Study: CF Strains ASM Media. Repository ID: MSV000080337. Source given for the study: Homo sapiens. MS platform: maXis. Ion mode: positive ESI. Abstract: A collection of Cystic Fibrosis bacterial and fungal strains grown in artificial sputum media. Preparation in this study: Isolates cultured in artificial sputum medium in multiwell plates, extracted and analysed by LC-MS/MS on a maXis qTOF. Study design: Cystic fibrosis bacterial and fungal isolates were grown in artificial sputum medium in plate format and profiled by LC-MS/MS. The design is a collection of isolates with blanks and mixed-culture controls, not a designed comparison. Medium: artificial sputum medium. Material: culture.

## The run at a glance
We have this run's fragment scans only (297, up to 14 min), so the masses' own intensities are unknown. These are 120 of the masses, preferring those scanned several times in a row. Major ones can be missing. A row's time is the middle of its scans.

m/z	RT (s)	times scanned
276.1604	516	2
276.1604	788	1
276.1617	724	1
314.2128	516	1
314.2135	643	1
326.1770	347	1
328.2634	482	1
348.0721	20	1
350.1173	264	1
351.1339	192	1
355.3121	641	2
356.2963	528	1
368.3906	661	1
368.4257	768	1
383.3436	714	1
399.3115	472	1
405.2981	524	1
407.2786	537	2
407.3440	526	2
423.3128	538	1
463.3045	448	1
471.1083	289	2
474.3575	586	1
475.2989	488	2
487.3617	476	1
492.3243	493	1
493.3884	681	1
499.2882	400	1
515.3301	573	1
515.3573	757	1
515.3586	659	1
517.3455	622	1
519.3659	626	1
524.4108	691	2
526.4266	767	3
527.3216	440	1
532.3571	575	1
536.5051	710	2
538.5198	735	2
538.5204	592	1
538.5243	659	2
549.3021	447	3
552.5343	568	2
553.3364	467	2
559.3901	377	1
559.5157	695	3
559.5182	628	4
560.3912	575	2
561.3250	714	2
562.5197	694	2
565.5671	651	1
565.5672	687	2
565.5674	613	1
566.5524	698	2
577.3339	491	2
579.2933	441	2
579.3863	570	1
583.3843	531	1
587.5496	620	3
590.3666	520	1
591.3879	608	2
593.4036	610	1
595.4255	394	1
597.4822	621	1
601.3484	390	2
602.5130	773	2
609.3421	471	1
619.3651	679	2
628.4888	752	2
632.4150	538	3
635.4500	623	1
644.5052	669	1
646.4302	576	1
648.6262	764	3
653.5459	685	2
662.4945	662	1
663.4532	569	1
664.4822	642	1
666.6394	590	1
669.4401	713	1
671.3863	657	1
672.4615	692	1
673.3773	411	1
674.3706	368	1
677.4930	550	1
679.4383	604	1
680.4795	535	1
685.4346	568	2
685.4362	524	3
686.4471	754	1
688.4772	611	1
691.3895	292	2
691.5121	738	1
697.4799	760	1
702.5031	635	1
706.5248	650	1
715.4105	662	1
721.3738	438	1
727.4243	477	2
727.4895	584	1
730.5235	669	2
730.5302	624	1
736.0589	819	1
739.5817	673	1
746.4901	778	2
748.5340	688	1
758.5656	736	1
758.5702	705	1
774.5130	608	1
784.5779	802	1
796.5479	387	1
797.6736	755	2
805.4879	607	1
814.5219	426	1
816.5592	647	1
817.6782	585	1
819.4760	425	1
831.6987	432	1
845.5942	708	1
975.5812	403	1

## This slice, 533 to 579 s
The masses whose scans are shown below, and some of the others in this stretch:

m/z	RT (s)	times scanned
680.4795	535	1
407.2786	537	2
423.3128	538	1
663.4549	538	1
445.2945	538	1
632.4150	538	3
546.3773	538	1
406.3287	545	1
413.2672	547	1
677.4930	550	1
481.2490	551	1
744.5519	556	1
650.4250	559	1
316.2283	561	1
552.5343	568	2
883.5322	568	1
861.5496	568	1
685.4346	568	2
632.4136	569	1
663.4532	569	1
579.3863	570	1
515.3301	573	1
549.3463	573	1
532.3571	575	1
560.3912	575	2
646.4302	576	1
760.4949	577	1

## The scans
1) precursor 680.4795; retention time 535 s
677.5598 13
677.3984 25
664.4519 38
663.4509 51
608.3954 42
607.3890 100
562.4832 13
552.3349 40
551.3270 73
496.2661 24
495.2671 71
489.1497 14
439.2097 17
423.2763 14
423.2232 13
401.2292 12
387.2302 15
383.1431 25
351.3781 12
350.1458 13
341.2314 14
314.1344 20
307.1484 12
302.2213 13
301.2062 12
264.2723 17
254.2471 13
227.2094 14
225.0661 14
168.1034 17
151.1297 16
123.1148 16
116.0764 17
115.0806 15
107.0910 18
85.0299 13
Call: Best ion formula, uncertain: C42H67NO4P+. Confidence 0.63. Class: Organic phosphoric acids and derivatives.
Fragment ions:
- 225.0661 = C11H14O3P+
- 254.2471 = C16H32NO+
- 383.1431 = C22H24O4P+
- 495.2671 = C30H40O4P+
- 551.3270 = C34H48O4P+
- 607.3890 = C38H56O4P+
- 663.4509 = C42H64O4P+
- 664.4519 = C41H63NO4P+

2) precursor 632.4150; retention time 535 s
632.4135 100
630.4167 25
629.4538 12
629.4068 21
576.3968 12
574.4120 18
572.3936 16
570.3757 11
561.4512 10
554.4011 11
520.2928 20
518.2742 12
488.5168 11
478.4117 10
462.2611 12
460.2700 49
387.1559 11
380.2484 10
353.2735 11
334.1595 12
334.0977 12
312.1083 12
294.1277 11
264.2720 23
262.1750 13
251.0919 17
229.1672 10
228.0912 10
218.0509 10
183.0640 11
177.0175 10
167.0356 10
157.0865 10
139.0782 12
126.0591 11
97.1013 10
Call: Mass differences fit C2H4O2 to 572.3936. By mass alone: 97.1013 C7H13+. Formula: undetermined. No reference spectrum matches.

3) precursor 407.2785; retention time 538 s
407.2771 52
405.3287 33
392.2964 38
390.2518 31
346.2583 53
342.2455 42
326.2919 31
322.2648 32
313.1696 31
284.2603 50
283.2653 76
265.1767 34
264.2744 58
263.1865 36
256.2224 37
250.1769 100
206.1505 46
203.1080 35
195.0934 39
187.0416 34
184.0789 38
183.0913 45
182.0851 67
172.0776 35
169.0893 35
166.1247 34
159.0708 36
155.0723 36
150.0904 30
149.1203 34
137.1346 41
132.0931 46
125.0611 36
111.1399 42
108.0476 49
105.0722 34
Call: Mass differences fit NH3 to 390.2518. By mass alone: 125.0611 C7H9O2+. Candidate ion formulas, none certain: C19H39N2O7+, score 0.11. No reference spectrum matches.

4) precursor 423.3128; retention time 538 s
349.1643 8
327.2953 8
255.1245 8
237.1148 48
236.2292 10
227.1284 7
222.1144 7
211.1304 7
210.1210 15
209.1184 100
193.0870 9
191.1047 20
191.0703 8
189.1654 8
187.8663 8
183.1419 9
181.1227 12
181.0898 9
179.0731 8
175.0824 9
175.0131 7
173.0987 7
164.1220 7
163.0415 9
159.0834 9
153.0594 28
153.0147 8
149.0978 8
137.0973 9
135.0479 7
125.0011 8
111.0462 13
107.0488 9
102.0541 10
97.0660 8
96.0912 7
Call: Best ion formula, uncertain: C25H43O5+. This scan alone may not settle the call. Some main peaks are unassigned, so the spectrum may be mixed.

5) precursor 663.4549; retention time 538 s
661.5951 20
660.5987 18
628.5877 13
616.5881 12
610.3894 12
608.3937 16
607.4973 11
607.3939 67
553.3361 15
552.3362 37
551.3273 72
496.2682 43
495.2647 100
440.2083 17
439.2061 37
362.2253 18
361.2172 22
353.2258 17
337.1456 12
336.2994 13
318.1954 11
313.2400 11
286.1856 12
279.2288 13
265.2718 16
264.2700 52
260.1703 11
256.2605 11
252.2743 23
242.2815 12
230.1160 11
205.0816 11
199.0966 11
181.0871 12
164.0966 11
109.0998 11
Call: Tentatively Tris(2,4-di-tert-butylphenyl)phosphate, CC(C)(C)c1ccc(OP(=O)(Oc2ccc(C(C)(C)C)cc2C(C)(C)C)Oc2ccc(C(C)(C)C)cc2C(C)(C)C)c(C(C)(C)C)c1 or a related isomer (C42H63O4P, [M+H]+).

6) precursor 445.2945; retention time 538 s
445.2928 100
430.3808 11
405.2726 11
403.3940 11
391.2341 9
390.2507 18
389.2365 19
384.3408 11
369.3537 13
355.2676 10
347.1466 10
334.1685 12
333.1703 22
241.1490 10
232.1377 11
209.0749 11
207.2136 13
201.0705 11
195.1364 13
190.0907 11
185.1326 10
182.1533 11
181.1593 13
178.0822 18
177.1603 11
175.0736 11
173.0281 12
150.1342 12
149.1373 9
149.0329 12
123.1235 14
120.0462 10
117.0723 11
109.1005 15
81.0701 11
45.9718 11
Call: Best ion formula, uncertain: C25H42NaO5+. This ion alone may not settle the call.

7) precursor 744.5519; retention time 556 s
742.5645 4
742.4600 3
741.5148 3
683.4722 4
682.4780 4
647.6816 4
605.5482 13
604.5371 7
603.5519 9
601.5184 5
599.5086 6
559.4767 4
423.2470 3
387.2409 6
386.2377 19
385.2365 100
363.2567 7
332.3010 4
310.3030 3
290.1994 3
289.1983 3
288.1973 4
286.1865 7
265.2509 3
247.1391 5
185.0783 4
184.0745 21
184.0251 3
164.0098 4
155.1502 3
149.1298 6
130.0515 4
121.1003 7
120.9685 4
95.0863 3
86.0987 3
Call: Best ion formula, uncertain: C41H79NO8P+.
Fragment ions:
- 121.1003 = C9H13+
- 288.1973 = C18H26NO2+
- 599.5086 = C39H67O4+
- 601.5184 = C39H69O4+
- 605.5482 = C39H73O4+
- 682.4780 = C38H69NO7P+

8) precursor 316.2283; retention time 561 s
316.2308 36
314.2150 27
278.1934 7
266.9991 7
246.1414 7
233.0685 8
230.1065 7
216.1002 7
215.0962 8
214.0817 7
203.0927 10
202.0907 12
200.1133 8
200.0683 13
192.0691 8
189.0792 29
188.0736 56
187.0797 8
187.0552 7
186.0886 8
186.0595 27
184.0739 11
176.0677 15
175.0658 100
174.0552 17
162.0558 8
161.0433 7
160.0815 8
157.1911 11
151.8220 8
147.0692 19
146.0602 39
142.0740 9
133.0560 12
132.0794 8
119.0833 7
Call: The ion is C20H30NO2+. Some main peaks are unassigned, so the spectrum may be mixed.

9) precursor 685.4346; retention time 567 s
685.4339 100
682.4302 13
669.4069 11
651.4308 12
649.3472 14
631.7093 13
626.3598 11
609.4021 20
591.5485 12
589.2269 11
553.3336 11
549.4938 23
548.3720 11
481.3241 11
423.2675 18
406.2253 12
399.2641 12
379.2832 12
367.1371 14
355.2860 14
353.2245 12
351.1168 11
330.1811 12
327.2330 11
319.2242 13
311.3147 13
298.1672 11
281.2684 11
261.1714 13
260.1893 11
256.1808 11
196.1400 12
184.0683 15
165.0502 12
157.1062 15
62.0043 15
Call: Best ion formula, uncertain: C42H63NaO4P+. This ion alone may not settle the call.

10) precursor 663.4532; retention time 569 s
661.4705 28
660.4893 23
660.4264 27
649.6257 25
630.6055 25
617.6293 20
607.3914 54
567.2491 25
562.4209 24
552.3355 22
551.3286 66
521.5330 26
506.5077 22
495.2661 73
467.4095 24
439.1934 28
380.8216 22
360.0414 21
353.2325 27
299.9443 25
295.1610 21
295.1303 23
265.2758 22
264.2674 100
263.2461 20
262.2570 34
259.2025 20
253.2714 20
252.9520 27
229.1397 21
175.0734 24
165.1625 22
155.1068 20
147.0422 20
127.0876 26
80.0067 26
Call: The ion is C42H64O4P+. This scan alone may not settle the call. Some main peaks are unassigned, so the spectrum may be mixed.

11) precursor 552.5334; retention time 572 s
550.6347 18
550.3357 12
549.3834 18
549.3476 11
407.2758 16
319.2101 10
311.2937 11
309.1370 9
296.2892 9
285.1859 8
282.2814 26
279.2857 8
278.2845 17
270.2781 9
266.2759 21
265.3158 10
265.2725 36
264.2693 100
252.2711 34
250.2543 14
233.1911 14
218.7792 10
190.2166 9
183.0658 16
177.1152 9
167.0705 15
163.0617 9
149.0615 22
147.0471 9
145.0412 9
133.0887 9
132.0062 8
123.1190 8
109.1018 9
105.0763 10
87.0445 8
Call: [M+H]+ of Cer 18:1;O2/17:0, C35H69NO3 (rule-based lipid annotation).
Fragment ions:
- 87.0445 = C4H7O2+
- 109.1018 = C8H13+
- 233.1911 = C16H25O+
- 250.2543 = C17H32N+
- 264.2693 = C18H34N+
- 270.2781 = C17H36NO+
- 278.2845 = C19H36N+
- 282.2814 = C18H36NO+
- 311.2937 = C20H39O2+

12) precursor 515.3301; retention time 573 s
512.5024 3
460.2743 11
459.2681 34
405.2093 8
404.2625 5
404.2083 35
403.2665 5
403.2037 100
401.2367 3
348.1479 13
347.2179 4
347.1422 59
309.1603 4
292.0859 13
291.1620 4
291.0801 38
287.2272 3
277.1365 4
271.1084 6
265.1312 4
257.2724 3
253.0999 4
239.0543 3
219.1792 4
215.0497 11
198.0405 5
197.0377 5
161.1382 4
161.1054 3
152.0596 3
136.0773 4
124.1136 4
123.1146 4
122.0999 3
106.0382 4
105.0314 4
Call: Likely formula C31H47O4P ([M+H]+, ion C31H48O4P+). Confidence 0.86.
Fragment ions:
- 271.1084 = C13H20O4P+
- 291.0801 = C15H16O4P+
- 309.1603 = C17H26O3P+
- 347.1422 = C19H24O4P+
- 403.2037 = C23H32O4P+
- 459.2681 = C27H40O4P+
Candidates for C31H47O4P [M+H]+, with the chance of each:
- CC(=O)CP(=O)(Oc1ccc(C(C)(C)C)cc1C(C)(C)C)Oc1ccc(C(C)(C)C)cc1C(C)(C)C (in silico) (0.06)
- CC(C)(C)c1cc2c(c(C(C)(C)C)c1)OP(=O)(O)Oc1c(cc(C(C)(C)C)cc1C(C)(C)C)CCC2 (0.06)
- something else (0.88)

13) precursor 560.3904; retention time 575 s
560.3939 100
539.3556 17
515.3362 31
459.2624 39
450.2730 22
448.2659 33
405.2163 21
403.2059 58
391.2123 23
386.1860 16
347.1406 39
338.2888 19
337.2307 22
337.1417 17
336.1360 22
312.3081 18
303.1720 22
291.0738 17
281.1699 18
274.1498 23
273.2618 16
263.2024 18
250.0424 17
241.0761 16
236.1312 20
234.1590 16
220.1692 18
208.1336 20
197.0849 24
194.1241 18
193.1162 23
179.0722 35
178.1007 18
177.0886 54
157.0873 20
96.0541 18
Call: Best ion formula, uncertain: C31H55NNaO6+. This scan alone may not settle the call. Confidence 0.69.
Fragment ions:
- 157.0873 = C8H13O3+
- 177.0886 = C9H14NaO2+
- 208.1336 = C12H18NO2+
- 263.2024 = C17H27O2+
- 391.2123 = C20H32NaO6+
- 403.2059 = C21H32NaO6+
- 448.2659 = C23H39NNaO6+
- 515.3362 = C29H48NaO6+
- 560.3939 = precursor

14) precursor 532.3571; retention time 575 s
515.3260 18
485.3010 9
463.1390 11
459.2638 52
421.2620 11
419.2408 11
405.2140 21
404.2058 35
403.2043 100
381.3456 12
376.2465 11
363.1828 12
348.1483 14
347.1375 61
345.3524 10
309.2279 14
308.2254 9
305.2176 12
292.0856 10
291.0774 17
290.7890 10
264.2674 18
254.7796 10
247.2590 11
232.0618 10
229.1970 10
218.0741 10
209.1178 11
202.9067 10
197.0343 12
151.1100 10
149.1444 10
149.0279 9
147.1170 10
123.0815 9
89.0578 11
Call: Elutes with scan 12, and the two masses fit one molecule, C31H47O4P, as [M+H]+ there and [M+NH4]+ here. Without that clue: Best ion formula, uncertain: C33H46N3O3+. This scan alone may not settle the call. Confidence 0.79.
Fragment ions:
- 123.0815 = C8H11O+
- 147.1170 = C11H15+
- 209.1178 = C12H17O3+
- 229.1970 = C17H25+
- 264.2674 = C18H34N+
- 291.0774 = C17H11N2O3+
- 347.1375 = C21H19N2O3+
- 403.2043 = C25H27N2O3+
- 405.2140 = C25H29N2O3+
- 421.2620 = C30H33N2+
- 459.2638 = C29H35N2O3+
- 515.3260 = C33H43N2O3+

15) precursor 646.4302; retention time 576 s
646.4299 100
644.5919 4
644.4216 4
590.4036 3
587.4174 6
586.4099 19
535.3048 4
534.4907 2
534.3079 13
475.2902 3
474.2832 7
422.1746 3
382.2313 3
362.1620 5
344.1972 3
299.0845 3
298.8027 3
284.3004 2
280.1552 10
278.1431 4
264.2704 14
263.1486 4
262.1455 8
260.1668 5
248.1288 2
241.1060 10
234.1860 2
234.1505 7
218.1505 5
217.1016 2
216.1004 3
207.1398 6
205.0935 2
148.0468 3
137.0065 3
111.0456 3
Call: Mass differences fit C2H4O2 to 586.4099. Candidate ion formulas, none certain: C37H60NO8+, score 0.22. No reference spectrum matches.

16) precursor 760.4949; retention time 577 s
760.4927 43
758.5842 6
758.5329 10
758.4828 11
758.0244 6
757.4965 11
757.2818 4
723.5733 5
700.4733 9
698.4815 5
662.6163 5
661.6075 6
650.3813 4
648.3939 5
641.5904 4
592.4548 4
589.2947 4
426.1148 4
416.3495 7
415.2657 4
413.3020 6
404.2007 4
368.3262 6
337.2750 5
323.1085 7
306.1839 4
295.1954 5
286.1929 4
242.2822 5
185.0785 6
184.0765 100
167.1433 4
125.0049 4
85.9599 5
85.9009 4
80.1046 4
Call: Best ion formula, uncertain: C43H71NO8P+. Confidence 0.53.
Fragment ions:
- 167.1433 = C11H19O+
- 184.0765 = C12H10NO+
- 323.1085 = C23H15O2+
- 337.2750 = C21H37O3+
- 589.2947 = C32H46O8P+
- 650.3813 = C35H57NO8P+
- 700.4733 = C41H67NO6P+
- 760.4927 = precursor

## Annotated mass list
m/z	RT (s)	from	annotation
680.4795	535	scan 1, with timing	probably [M+NH4]+ of the molecule that gives 663.4549 (tentatively Tris(2,4-di-tert-butylphenyl)phosphate or an isomer), usually a lab contaminant
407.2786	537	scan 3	no label
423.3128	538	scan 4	tentatively C25H43O5+ (the spectrum may be mixed)
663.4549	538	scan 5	tentatively Tris(2,4-di-tert-butylphenyl)phosphate or an isomer, C42H63O4P [M+H]+, usually a lab contaminant
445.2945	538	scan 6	tentatively C25H42NaO5+
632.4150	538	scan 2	no label
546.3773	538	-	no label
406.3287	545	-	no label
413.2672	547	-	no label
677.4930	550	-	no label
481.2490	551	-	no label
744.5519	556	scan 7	tentatively C41H79NO8P+
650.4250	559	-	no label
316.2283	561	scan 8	probably C20H30NO2+ (the spectrum may be mixed)
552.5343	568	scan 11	Cer 18:1;O2/17:0, C35H69NO3 [M+H]+
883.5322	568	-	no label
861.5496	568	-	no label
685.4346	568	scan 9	tentatively C42H63NaO4P+
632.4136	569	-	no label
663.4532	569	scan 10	probably C42H64O4P+ (the spectrum may be mixed)
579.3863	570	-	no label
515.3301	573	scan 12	probably C31H47O4P [M+H]+
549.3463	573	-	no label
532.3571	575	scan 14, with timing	tentatively C33H46N3O3+, though it may just be [M+NH4]+ of the molecule that gives 515.3301 (C31H47O4P)
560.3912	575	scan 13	tentatively C31H55NNaO6+
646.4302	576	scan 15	no label
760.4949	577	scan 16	tentatively C43H71NO8P+

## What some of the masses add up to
- At 538 s, 2 masses probably come from one molecule, tentatively Tris(2,4-di-tert-butylphenyl)phosphate or an isomer (C42H63O4P), usually a lab contaminant: 663.4549 [M+H]+ and 680.4795 [M+NH4]+.